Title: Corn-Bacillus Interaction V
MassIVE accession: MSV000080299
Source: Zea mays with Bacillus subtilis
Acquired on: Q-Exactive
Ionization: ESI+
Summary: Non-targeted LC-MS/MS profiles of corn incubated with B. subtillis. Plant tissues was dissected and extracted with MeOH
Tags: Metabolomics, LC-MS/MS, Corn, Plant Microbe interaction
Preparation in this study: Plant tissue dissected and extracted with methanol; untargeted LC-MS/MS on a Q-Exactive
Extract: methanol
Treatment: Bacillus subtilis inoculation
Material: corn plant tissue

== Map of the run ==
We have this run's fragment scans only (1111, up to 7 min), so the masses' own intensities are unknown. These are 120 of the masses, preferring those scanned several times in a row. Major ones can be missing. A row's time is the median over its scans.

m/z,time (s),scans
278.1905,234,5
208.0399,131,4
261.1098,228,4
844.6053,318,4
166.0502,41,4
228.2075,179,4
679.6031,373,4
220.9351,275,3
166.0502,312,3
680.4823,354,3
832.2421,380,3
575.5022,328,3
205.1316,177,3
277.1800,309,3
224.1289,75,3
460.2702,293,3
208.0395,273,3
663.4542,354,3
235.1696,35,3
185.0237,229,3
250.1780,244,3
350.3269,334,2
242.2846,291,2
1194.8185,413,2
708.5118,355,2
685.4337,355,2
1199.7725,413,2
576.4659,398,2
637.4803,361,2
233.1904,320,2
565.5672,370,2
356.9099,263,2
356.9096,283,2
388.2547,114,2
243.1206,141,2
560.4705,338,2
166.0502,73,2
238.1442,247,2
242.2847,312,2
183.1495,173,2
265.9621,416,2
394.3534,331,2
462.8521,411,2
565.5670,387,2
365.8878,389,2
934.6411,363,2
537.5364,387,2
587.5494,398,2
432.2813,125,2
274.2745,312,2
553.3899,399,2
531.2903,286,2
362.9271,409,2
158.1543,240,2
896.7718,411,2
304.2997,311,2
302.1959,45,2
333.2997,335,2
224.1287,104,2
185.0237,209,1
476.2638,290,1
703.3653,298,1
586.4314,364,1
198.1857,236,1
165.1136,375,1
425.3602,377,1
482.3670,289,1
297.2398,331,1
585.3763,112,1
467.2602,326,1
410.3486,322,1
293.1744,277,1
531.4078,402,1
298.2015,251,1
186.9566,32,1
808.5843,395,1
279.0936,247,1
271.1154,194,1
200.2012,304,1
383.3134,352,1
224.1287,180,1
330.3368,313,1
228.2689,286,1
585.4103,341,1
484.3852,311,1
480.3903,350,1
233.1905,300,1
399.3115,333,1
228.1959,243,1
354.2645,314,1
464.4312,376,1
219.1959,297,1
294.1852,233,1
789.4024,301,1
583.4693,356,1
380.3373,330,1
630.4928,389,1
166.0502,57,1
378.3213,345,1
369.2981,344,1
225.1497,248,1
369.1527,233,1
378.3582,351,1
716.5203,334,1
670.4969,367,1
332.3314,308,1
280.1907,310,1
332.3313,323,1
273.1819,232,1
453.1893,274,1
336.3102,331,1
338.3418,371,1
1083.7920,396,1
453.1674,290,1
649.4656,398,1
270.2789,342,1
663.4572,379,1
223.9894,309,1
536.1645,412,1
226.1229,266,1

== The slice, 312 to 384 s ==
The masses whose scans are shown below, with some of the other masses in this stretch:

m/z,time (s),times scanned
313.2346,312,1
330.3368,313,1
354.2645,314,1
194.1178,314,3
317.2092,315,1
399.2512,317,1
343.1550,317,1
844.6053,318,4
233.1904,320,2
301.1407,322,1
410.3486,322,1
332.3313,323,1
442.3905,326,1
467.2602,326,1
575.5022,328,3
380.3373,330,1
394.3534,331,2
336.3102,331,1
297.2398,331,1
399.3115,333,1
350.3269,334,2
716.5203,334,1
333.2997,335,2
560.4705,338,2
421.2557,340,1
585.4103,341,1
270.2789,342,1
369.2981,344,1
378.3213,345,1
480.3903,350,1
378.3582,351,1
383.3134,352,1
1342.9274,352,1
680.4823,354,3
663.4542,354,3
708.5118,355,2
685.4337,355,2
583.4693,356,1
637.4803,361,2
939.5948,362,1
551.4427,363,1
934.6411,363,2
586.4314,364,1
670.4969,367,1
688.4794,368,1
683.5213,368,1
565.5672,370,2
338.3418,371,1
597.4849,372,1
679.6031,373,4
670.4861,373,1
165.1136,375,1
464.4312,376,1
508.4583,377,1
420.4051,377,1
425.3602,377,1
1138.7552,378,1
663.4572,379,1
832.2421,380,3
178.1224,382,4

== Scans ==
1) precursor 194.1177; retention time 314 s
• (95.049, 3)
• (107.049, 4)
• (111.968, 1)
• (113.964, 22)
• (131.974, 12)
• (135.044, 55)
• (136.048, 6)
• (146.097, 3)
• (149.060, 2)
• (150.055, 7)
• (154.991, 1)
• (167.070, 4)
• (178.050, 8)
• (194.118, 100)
Likely formula C11H15NO2 ([M+H]+, ion C11H16NO2+).
Peaks: 194.118: C11H16NO2+ (precursor) | 150.055: C8H8NO2+ loss of C3H8 | 146.097: C10H12N+ loss of CH4O2 | 135.044: C8H7O2+ loss of C3H9N | 107.049: C7H7O+ loss of C4H9NO | 95.049: C6H7O+ loss of C5H9NO

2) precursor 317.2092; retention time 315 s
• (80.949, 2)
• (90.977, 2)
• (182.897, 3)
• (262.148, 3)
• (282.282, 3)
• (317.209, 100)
Tentative composition C18H30NaO3+. A better scan would help confirm this.

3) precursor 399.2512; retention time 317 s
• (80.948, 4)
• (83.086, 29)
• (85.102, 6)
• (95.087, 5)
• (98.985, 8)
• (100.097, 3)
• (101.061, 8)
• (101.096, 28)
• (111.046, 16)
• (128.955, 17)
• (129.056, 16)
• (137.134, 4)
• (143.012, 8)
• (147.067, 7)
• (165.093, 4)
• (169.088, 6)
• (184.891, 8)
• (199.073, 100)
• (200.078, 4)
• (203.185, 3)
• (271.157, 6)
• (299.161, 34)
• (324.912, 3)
Likely Tri(butoxyethyl)phosphate, CCCCOCCOP(=O)(OCCOCCCC)OCCOCCCC (C18H39O7P, [M+H]+).
Peaks: 299.161: C12H28O6P+ | 199.073: C6H16O5P+ | 101.096: C6H13O+ | 101.061: C5H9O2+ | 98.985: H4O4P+ | 95.087: C7H11+ | 85.102: C6H13+ | 83.086: C6H11+
Chance of each structure for C18H39O7P [M+H]+: Tri(butoxyethyl)phosphate, CCCCOCCOP(=O)(OCCOCCCC)OCCOCCCC, p=0.90 | not listed, p=0.10

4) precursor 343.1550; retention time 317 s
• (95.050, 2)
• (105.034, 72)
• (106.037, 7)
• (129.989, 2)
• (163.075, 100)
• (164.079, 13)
Tentatively Di(propylene glycol) dibenzoate, CC(COCC(C)OC(=O)c1ccccc1)OC(=O)c1ccccc1 (C20H22O5, [M+H]+). Likely class: Benzene and substituted derivatives.
Peaks: 163.075: C10H11O2+ | 105.034: C7H5O+
Chance of each structure for C20H22O5 [M+H]+: Di(propylene glycol) dibenzoate, CC(COCC(C)OC(=O)c1ccccc1)OC(=O)c1ccccc1, p=0.61 | 2-(2-benzoyloxypropoxy)propyl benzoate, CC(COC(=O)c1ccccc1)OCC(C)OC(=O)c1ccccc1, p=0.11 | 3-(3-benzoyloxypropoxy)propyl benzoate, O=C(OCCCOCCCOC(=O)c1ccccc1)c1ccccc1, p=0.10 | 2-(1-benzoyloxypropan-2-yloxy)propyl benzoate, CC(COC(=O)c1ccccc1)OC(C)COC(=O)c1ccccc1, p=0.09 | not listed, p=0.09

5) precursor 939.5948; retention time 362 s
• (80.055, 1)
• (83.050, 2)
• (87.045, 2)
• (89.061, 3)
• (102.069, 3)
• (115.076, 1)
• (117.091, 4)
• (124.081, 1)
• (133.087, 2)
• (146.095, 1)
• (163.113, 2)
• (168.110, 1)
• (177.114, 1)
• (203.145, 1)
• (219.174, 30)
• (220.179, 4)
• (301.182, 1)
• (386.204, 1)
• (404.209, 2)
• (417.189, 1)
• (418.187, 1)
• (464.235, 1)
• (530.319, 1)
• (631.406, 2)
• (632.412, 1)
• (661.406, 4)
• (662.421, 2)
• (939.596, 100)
Likely formula C56H84O10 ([M+Na]+, ion C56H84NaO10+).
Peaks: 939.596: C56H84NaO10+ (precursor) | 661.406: C39H58NaO7+ | 219.174: C15H23O+ | 117.091: C6H13O2+ | 87.045: C4H7O2+ | 83.050: C5H7O+
Chance of each structure for C56H84O10 [M+Na]+: CC(C)(C)c1cc(CCC(=O)OCC(CO)(COC(=O)CCc2cc(C(C)(C)C)c(O)c(C(C)(C)C)c2)COC(=O)CCc2cc(C(C)(C)C)c(O)c(C(C)(C)C)c2)cc(C(C)(C)C)c1O, p=0.50 | not listed, p=0.50

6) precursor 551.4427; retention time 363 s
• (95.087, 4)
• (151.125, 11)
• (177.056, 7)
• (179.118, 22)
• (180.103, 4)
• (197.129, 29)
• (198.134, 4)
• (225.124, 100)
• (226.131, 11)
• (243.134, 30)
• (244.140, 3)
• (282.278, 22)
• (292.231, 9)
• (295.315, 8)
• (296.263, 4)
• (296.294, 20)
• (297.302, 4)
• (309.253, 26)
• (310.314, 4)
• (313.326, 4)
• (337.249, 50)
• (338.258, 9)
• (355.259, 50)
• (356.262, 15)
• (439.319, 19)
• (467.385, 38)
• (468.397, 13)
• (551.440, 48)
Tentative composition C32H59N2O5+.
Peaks: 551.440: C32H59N2O5+ (precursor) | 467.385: C27H51N2O4+ loss of C5H8O | 439.319: C24H43N2O5+ | 355.259: C19H35N2O4+ | 337.249: C19H33N2O3+ | 309.253: C18H33N2O2+ | 296.294: C19H38NO+ | 282.278: C18H36NO+ | 243.134: C11H19N2O4+ | 226.131: C11H18N2O3+• | 225.124: C11H17N2O3+ | 197.129: C10H17N2O2+ | 179.118: C10H15N2O+

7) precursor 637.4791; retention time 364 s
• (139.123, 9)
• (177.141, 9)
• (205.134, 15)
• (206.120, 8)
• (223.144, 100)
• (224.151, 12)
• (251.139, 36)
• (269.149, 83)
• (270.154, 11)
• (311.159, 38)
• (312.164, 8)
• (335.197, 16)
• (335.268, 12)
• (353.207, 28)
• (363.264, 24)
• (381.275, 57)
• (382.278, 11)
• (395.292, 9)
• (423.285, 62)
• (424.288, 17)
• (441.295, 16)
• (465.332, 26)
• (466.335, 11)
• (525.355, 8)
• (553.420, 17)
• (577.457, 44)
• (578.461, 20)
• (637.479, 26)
Losses from the precursor: C2H4O2 to 577.457. Ranked ion formulas (unconfirmed): C36H65N2O7+, score 0.38.

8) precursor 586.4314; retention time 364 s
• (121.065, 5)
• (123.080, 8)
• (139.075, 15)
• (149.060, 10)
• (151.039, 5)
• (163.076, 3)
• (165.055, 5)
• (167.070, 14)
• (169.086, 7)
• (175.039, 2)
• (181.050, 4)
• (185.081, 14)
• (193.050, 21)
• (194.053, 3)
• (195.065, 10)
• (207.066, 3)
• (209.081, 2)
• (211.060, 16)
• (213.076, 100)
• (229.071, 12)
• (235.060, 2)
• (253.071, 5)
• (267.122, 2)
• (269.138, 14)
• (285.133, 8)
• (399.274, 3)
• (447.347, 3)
Tentative composition C32H60NO8+.
Peaks: 285.133: C14H21O6+ | 269.138: C14H21O5+ | 253.071: C12H13O6+ | 229.071: C10H13O6+ | 213.076: C10H13O5+ | 211.060: C10H11O5+ | 195.065: C10H11O4+ | 193.050: C10H9O4+ | 185.081: C9H13O4+ | 181.050: C9H9O4+ | 169.086: C9H13O3+ | 167.070: C9H11O3+ | 165.055: C9H9O3+ | 151.039: C8H7O3+ | 149.060: C9H9O2+ | 139.075: C8H11O2+ | 123.080: C8H11O+ | 121.065: C8H9O+

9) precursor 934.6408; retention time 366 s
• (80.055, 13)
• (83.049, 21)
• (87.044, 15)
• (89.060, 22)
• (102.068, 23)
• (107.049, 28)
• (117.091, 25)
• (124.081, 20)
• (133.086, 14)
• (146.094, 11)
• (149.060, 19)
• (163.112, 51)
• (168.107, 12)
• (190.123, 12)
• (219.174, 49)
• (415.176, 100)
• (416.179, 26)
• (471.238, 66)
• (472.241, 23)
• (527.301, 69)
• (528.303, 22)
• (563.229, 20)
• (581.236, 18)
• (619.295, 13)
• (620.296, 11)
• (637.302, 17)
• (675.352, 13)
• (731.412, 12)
Appears at about the same time as scan 5, and together they fit one molecule, C56H84O10, as [M+Na]+ there and [M+NH4]+ here. Likely CC(C)(C)c1cc(CCC(=O)OCC(CO)(COC(=O)CCc2cc(C(C)(C)C)c(O)c(C(C)(C)C)c2)COC(=O)CCc2cc(C(C)(C)C)c(O)c(C(C)(C)C)c2)cc(C(C)(C)C)c1O (C56H84O10, [M+NH4]+).
Peaks: 637.302: C36H45O10+ | 620.296: C36H44O9+• | 581.236: C32H37O10+ | 527.301: C31H43O7+ | 471.238: C27H35O7+ | 415.176: C23H27O7+ | 219.174: C15H23O+ | 190.123: C12H16NO+ | 163.112: C11H15O+ | 149.060: C9H9O2+ | 117.091: C6H13O2+ | 107.049: C7H7O+ hydroxybenzyl | 87.044: C4H7O2+ | 83.049: C5H7O+
Chance of each structure for C56H84O10 [M+NH4]+: CC(C)(C)c1cc(CCC(=O)OCC(CO)(COC(=O)CCc2cc(C(C)(C)C)c(O)c(C(C)(C)C)c2)COC(=O)CCc2cc(C(C)(C)C)c(O)c(C(C)(C)C)c2)cc(C(C)(C)C)c1O, p=0.71 | not listed, p=0.29

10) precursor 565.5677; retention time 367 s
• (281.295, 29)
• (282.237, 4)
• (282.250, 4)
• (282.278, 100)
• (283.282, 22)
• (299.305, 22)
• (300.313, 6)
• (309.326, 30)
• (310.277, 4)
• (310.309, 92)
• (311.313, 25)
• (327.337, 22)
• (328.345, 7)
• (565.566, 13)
Likely N-[2-(hexadecanoylamino)ethyl]octadecanamide, CCCCCCCCCCCCCCCCCC(=O)NCCNC(=O)CCCCCCCCCCCCCCC or a close isomer (C36H72N2O2, [M+H]+). Likely class: Fatty Acyls.
Peaks: 565.566: C36H73N2O2+ (precursor) | 327.337: C20H43N2O+ | 310.309: C20H40NO+ | 309.326: C20H41N2+ | 299.305: C18H39N2O+ | 282.278: C18H36NO+ | 281.295: C18H37N2+

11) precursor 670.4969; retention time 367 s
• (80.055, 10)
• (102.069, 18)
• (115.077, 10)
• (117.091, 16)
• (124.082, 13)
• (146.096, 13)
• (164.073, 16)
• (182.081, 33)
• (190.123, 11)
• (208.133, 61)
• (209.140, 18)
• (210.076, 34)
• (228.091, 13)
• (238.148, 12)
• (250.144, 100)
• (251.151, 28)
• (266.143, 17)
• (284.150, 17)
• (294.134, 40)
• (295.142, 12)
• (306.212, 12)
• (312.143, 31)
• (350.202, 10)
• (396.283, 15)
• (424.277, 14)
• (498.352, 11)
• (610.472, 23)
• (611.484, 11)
Unassigned.

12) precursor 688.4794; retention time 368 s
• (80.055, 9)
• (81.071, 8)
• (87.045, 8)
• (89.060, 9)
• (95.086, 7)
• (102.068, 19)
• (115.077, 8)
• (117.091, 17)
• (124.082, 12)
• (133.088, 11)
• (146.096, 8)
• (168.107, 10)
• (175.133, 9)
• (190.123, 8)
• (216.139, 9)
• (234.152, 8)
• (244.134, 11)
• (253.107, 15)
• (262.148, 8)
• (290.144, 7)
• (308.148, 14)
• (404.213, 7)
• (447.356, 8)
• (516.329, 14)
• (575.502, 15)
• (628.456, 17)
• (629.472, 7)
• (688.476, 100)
Tentative composition C38H67NNaO8+. A better scan would help confirm this.
Peaks: 688.476: C38H67NNaO8+ (precursor) | 629.472: C37H66NaO6+ loss of CHNO2 | 628.456: C36H63NNaO6+ loss of C2H4O2 | 575.502: C37H67O4+ | 516.329: C28H47NNaO6+ | 253.107: C13H17O5+ | 244.134: C15H18NO2+ | 216.139: C14H18NO+ | 190.123: C12H16NO+ | 175.133: C9H19O3+ | 146.096: C10H12N+ | 117.091: C6H13O2+ | 95.086: C7H11+ | 87.045: C4H7O2+ | 81.071: C6H9+

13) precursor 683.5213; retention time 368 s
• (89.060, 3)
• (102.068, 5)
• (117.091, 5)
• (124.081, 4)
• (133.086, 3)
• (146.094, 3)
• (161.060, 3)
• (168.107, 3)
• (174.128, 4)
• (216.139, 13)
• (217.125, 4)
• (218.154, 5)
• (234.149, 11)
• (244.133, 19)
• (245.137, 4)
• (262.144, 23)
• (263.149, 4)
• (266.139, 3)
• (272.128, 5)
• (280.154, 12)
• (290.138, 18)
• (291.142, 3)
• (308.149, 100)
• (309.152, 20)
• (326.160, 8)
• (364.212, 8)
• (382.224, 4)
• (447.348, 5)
Tentative composition C38H71N2O8+.
Peaks: 447.348: C28H47O4+ | 364.212: C20H30NO5+ | 326.160: C16H24NO6+ | 308.149: C16H22NO5+ | 290.138: C16H20NO4+ | 280.154: C15H22NO4+ | 272.128: C16H18NO3+ | 262.144: C15H20NO3+ | 244.133: C15H18NO2+ | 234.149: C14H20NO2+ | 218.154: C14H20NO+ | 216.139: C14H18NO+ | 174.128: C12H16N+ | 117.091: C6H13O2+

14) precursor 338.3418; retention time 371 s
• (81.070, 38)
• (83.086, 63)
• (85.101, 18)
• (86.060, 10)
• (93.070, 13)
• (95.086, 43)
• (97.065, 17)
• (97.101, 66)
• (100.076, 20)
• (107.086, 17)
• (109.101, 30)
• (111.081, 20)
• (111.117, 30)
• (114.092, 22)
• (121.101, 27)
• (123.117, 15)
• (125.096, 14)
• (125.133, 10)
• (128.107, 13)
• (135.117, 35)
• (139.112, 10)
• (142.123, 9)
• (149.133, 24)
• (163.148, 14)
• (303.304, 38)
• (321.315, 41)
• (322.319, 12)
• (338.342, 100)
Likely formula C22H43NO ([M+H]+, ion C22H44NO+).
Peaks: 338.342: C22H44NO+ (precursor) | 321.315: C22H41O+ loss of NH3 | 303.304: C22H39+ loss of H2O + NH3 | 163.148: C12H19+ | 149.133: C11H17+ | 142.123: C8H16NO+ | 139.112: C9H15O+ | 135.117: C10H15+ | 128.107: C7H14NO+ | 125.133: C9H17+ | 125.096: C8H13O+ | 123.117: C9H15+ | 121.101: C9H13+ | 114.092: C6H12NO+ | 111.117: C8H15+ | 111.081: C7H11O+ | 109.101: C8H13+ | 107.086: C8H11+ | 100.076: C5H10NO+ | 97.101: C7H13+ | 97.065: C6H9O+ | 95.086: C7H11+ | 93.070: C7H9+ | 86.060: C4H8NO+ | 85.101: C6H13+ | 83.086: C6H11+ | 81.070: C6H9+

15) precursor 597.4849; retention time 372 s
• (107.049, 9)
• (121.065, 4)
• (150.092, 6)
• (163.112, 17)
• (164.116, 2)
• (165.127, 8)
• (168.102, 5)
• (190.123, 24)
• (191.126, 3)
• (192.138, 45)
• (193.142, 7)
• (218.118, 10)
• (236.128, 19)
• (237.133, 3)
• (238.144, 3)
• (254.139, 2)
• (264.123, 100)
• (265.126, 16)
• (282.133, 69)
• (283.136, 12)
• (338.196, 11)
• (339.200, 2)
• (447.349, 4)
Tentative composition C39H65O4+. A better scan would help confirm this. Some main peaks are unassigned, so the spectrum may be mixed.

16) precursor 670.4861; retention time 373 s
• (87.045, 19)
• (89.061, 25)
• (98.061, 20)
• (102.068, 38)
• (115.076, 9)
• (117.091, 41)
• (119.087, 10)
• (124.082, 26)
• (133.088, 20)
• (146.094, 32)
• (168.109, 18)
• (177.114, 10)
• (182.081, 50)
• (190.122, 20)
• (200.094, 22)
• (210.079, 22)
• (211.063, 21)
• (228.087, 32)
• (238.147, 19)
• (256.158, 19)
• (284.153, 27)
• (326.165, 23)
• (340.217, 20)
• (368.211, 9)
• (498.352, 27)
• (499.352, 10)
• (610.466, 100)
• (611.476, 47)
Losses from the precursor: C2H4O2 to 610.466.

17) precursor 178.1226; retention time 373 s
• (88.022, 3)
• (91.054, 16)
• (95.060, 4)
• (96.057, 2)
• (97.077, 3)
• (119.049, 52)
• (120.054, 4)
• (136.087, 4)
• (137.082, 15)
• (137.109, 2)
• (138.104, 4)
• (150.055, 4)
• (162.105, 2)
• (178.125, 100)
Losses from the precursor: C3H9N to 119.049. Ranked ion formulas (unconfirmed): C11H16NO+, score 0.30.

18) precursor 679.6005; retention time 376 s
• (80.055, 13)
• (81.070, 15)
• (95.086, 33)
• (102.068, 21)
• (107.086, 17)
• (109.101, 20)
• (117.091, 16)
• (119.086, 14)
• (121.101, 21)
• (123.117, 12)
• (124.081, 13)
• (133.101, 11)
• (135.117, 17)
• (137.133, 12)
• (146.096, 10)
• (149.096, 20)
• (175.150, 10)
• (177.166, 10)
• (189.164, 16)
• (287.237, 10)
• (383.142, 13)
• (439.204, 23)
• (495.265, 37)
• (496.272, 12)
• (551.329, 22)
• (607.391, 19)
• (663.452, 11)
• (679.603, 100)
Unassigned.

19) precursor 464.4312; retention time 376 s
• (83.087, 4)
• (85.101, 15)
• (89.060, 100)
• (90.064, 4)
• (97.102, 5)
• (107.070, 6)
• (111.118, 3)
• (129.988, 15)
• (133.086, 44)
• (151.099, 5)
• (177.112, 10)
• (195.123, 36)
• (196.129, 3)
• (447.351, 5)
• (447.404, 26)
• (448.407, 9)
Tentatively 2-[2-[2-(2-octadecoxyethoxy)ethoxy]ethoxy]ethanol, CCCCCCCCCCCCCCCCCCOCCOCCOCCOCCO or a related isomer (C26H54O5, [M+NH4]+). Likely class: Organooxygen compounds.
Peaks: 447.404: C26H55O5+ loss of NH3 | 195.123: C8H19O5+ | 107.070: C4H11O3+ | 97.102: C7H13+ | 85.101: C6H13+ | 83.087: C6H11+

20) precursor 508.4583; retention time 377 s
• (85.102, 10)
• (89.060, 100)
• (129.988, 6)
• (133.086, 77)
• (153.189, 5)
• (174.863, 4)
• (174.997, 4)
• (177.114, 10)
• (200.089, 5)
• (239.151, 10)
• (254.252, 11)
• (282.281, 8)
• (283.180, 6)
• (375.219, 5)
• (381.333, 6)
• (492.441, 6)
Unknown.

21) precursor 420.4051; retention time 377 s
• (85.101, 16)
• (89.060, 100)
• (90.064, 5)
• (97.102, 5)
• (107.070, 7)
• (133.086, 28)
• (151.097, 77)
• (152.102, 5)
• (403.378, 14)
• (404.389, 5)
Tentatively 2-[2-(2-octadecoxyethoxy)ethoxy]ethanol, CCCCCCCCCCCCCCCCCCOCCOCCOCCO or a related isomer (C24H50O4, [M+NH4]+). Likely class: Organooxygen compounds.
Peaks: 403.378: C24H51O4+ loss of NH3 | 151.097: C6H15O4+ | 107.070: C4H11O3+ | 97.102: C7H13+ | 85.101: C6H13+

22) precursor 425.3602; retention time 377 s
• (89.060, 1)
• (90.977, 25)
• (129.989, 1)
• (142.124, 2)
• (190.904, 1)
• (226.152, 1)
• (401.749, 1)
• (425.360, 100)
Comes out with scan 21, and the two masses fit one molecule, C24H50O4, as [M+NH4]+ there and [M+Na]+ here. The ion is then C24H50NaO4+.

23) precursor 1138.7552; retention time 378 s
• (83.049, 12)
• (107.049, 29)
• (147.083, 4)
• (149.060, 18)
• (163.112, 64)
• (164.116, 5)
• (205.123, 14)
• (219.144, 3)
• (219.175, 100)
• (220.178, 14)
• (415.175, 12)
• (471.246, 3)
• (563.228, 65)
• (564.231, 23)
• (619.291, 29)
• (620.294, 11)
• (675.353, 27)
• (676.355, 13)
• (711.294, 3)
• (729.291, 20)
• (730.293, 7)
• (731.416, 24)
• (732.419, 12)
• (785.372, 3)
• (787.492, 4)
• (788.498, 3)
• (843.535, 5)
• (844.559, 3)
Tentative composition C69H104NO12+.
Peaks: 787.492: C52H67O6+ | 731.416: C44H59O9+ | 729.291: C41H45O12+ | 675.353: C40H51O9+ | 415.175: C23H27O7+ | 219.175: C15H23O+ | 205.123: C13H17O2+ | 163.112: C11H15O+ | 149.060: C9H9O2+ | 107.049: C7H7O+ | 83.049: C5H7O+
Chance of each structure for C69H100O12 [M+NH4]+: CC(C)(C)c1cc(CCC(=O)OC(OC(=O)CCc2cc(C(C)(C)C)c(O)c(C(C)(C)C)c2)(OC(=O)CCc2cc(C(C)(C)C)c(O)c(C(C)(C)C)c2)OC(=O)CCc2cc(C(C)(C)C)c(O)c(C(C)(C)C)c2)cc(C(C)(C)C)c1O, p=0.11 | CC(C)(C)c1cc(CCC(=O)OCC(COC(=O)CCc2cc(C(C)(C)C)c(O)c(C(C)(C)C)c2)(COC(=O)CCc2cc(C(C)(C)C)c(O)c(C(C)(C)C)c2)COC(=O)CCc2cc(C(C)(C)C)c(O)c(C(C)(C)C)c2)ccc1O, p=0.09 | not listed, p=0.80

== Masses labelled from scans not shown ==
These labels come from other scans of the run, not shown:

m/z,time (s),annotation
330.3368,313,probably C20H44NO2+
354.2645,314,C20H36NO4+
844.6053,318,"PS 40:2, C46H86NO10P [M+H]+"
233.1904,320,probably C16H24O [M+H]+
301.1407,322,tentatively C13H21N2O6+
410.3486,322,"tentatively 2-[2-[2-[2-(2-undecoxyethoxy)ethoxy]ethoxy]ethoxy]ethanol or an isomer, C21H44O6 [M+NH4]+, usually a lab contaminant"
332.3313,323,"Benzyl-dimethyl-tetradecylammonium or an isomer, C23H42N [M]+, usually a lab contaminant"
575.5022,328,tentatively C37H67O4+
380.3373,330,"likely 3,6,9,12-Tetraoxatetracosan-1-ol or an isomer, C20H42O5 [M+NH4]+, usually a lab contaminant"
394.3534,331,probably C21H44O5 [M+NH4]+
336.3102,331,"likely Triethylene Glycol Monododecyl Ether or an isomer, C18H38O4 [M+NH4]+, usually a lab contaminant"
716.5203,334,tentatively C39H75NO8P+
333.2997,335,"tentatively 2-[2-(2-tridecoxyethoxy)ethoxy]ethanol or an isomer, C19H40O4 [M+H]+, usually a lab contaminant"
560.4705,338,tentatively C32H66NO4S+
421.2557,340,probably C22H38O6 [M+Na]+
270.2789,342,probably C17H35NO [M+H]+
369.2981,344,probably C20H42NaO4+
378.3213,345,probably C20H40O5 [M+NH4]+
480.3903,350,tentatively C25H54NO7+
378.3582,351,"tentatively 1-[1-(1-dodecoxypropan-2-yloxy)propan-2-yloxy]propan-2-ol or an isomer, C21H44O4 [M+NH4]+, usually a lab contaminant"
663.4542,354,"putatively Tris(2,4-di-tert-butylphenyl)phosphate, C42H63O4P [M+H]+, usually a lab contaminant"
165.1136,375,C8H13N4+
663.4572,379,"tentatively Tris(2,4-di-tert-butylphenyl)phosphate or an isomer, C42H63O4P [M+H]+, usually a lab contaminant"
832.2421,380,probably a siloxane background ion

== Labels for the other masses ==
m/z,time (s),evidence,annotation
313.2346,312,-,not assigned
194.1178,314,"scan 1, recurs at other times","probably C11H15NO2 [M+H]+ (perhaps background, or a peak's tail)"
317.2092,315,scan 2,tentatively C18H30NaO3+
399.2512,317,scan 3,"likely Tri(butoxyethyl)phosphate, C18H39O7P [M+H]+, usually a lab contaminant"
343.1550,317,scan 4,"tentatively Di(propylene glycol) dibenzoate, C20H22O5 [M+H]+, usually a lab contaminant"
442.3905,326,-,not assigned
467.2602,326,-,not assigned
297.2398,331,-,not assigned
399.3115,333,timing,probably [M+Na]+ of the molecule that gives 394.3534 (C21H44O5)
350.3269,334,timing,"probably [M+NH4]+ of the molecule that gives 333.2997 (tentatively 2-[2-(2-tridecoxyethoxy)ethoxy]ethanol or an isomer), usually a lab contaminant"
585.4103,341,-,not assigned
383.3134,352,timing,"probably [M+Na]+ of the molecule that gives 378.3582 (C21H44O4), usually a lab contaminant"
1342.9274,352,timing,"probably [2M+NH4]+ of the molecule that gives 663.4542 (putatively Tris(2,4-di-tert-butylphenyl)phosphate), usually a lab contaminant"
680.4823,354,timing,"probably [M+NH4]+ of the molecule that gives 663.4542 (putatively Tris(2,4-di-tert-butylphenyl)phosphate), usually a lab contaminant"
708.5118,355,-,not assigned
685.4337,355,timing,"probably [M+Na]+ of the molecule that gives 663.4542 (putatively Tris(2,4-di-tert-butylphenyl)phosphate), usually a lab contaminant"
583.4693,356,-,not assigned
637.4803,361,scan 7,not assigned
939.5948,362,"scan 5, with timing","probably [M+Na]+ of the molecule that gives 934.6411 (C56H84O10), usually a lab contaminant"
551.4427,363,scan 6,tentatively C32H59N2O5+
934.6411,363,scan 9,"likely CC(C)(C)c1cc(CCC(=O)OCC(CO)(COC(=O)CCc2cc(C(C)(C)C)c(O)c(C(C)(C)C)c2)COC(=O)CCc2cc(C(C)(C)C)c(O)c(C(C)(C)C)c2)cc(C(C)(C)C)c1O, C56H84O10 [M+NH4]+, usually a lab contaminant"
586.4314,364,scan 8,tentatively C32H60NO8+
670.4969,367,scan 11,not assigned
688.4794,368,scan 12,tentatively C38H67NNaO8+
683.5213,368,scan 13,tentatively C38H71N2O8+
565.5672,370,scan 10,"likely N-[2-(hexadecanoylamino)ethyl]octadecanamide or an isomer, C36H72N2O2 [M+H]+, usually a lab contaminant"
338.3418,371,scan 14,probably C22H43NO [M+H]+
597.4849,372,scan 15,tentatively C39H65O4+ (the spectrum may be mixed)
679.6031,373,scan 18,not assigned
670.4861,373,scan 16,not assigned
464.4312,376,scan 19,"tentatively 2-[2-[2-(2-octadecoxyethoxy)ethoxy]ethoxy]ethanol or an isomer, C26H54O5 [M+NH4]+, usually a lab contaminant"
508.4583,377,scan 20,not assigned
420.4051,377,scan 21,"tentatively 2-[2-(2-octadecoxyethoxy)ethoxy]ethanol or an isomer, C24H50O4 [M+NH4]+, usually a lab contaminant"
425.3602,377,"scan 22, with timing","probably [M+Na]+ of the molecule that gives 420.4051 (tentatively 2-[2-(2-octadecoxyethoxy)ethoxy]ethanol or an isomer), usually a lab contaminant"
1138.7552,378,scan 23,tentatively C69H104NO12+
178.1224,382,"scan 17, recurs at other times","not assigned (perhaps background, or a peak's tail)"

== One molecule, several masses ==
- At 331 s, 2 masses probably come from one molecule, C21H44O5: 394.3534 [M+NH4]+ and 399.3115 [M+Na]+.
- At 335 s, 2 masses probably come from one molecule, tentatively 2-[2-(2-tridecoxyethoxy)ethoxy]ethanol or an isomer (C19H40O4), usually a lab contaminant: 333.2997 [M+H]+ and 350.3269 [M+NH4]+.
- At 351 s, 2 masses probably come from one molecule, tentatively 1-[1-(1-dodecoxypropan-2-yloxy)propan-2-yloxy]propan-2-ol or an isomer (C21H44O4), usually a lab contaminant: 378.3582 [M+NH4]+ and 383.3134 [M+Na]+.
- At 354 s, 4 masses probably come from one molecule, putatively Tris(2,4-di-tert-butylphenyl)phosphate (C42H63O4P), usually a lab contaminant: 663.4542 [M+H]+, 685.4337 [M+Na]+, 680.4823 [M+NH4]+ and 1342.9274 [2M+NH4]+.
- At 363 s, 2 masses probably come from one molecule, likely CC(C)(C)c1cc(CCC(=O)OCC(CO)(COC(=O)CCc2cc(C(C)(C)C)c(O)c(C(C)(C)C)c2)COC(=O)CCc2cc(C(C)(C)C)c(O)c(C(C)(C)C)c2)cc(C(C)(C)C)c1O (C56H84O10), usually a lab contaminant: 934.6411 [M+NH4]+ and 939.5948 [M+Na]+.
- At 377 s, 2 masses probably come from one molecule, tentatively 2-[2-(2-octadecoxyethoxy)ethoxy]ethanol or an isomer (C24H50O4), usually a lab contaminant: 420.4051 [M+NH4]+ and 425.3602 [M+Na]+.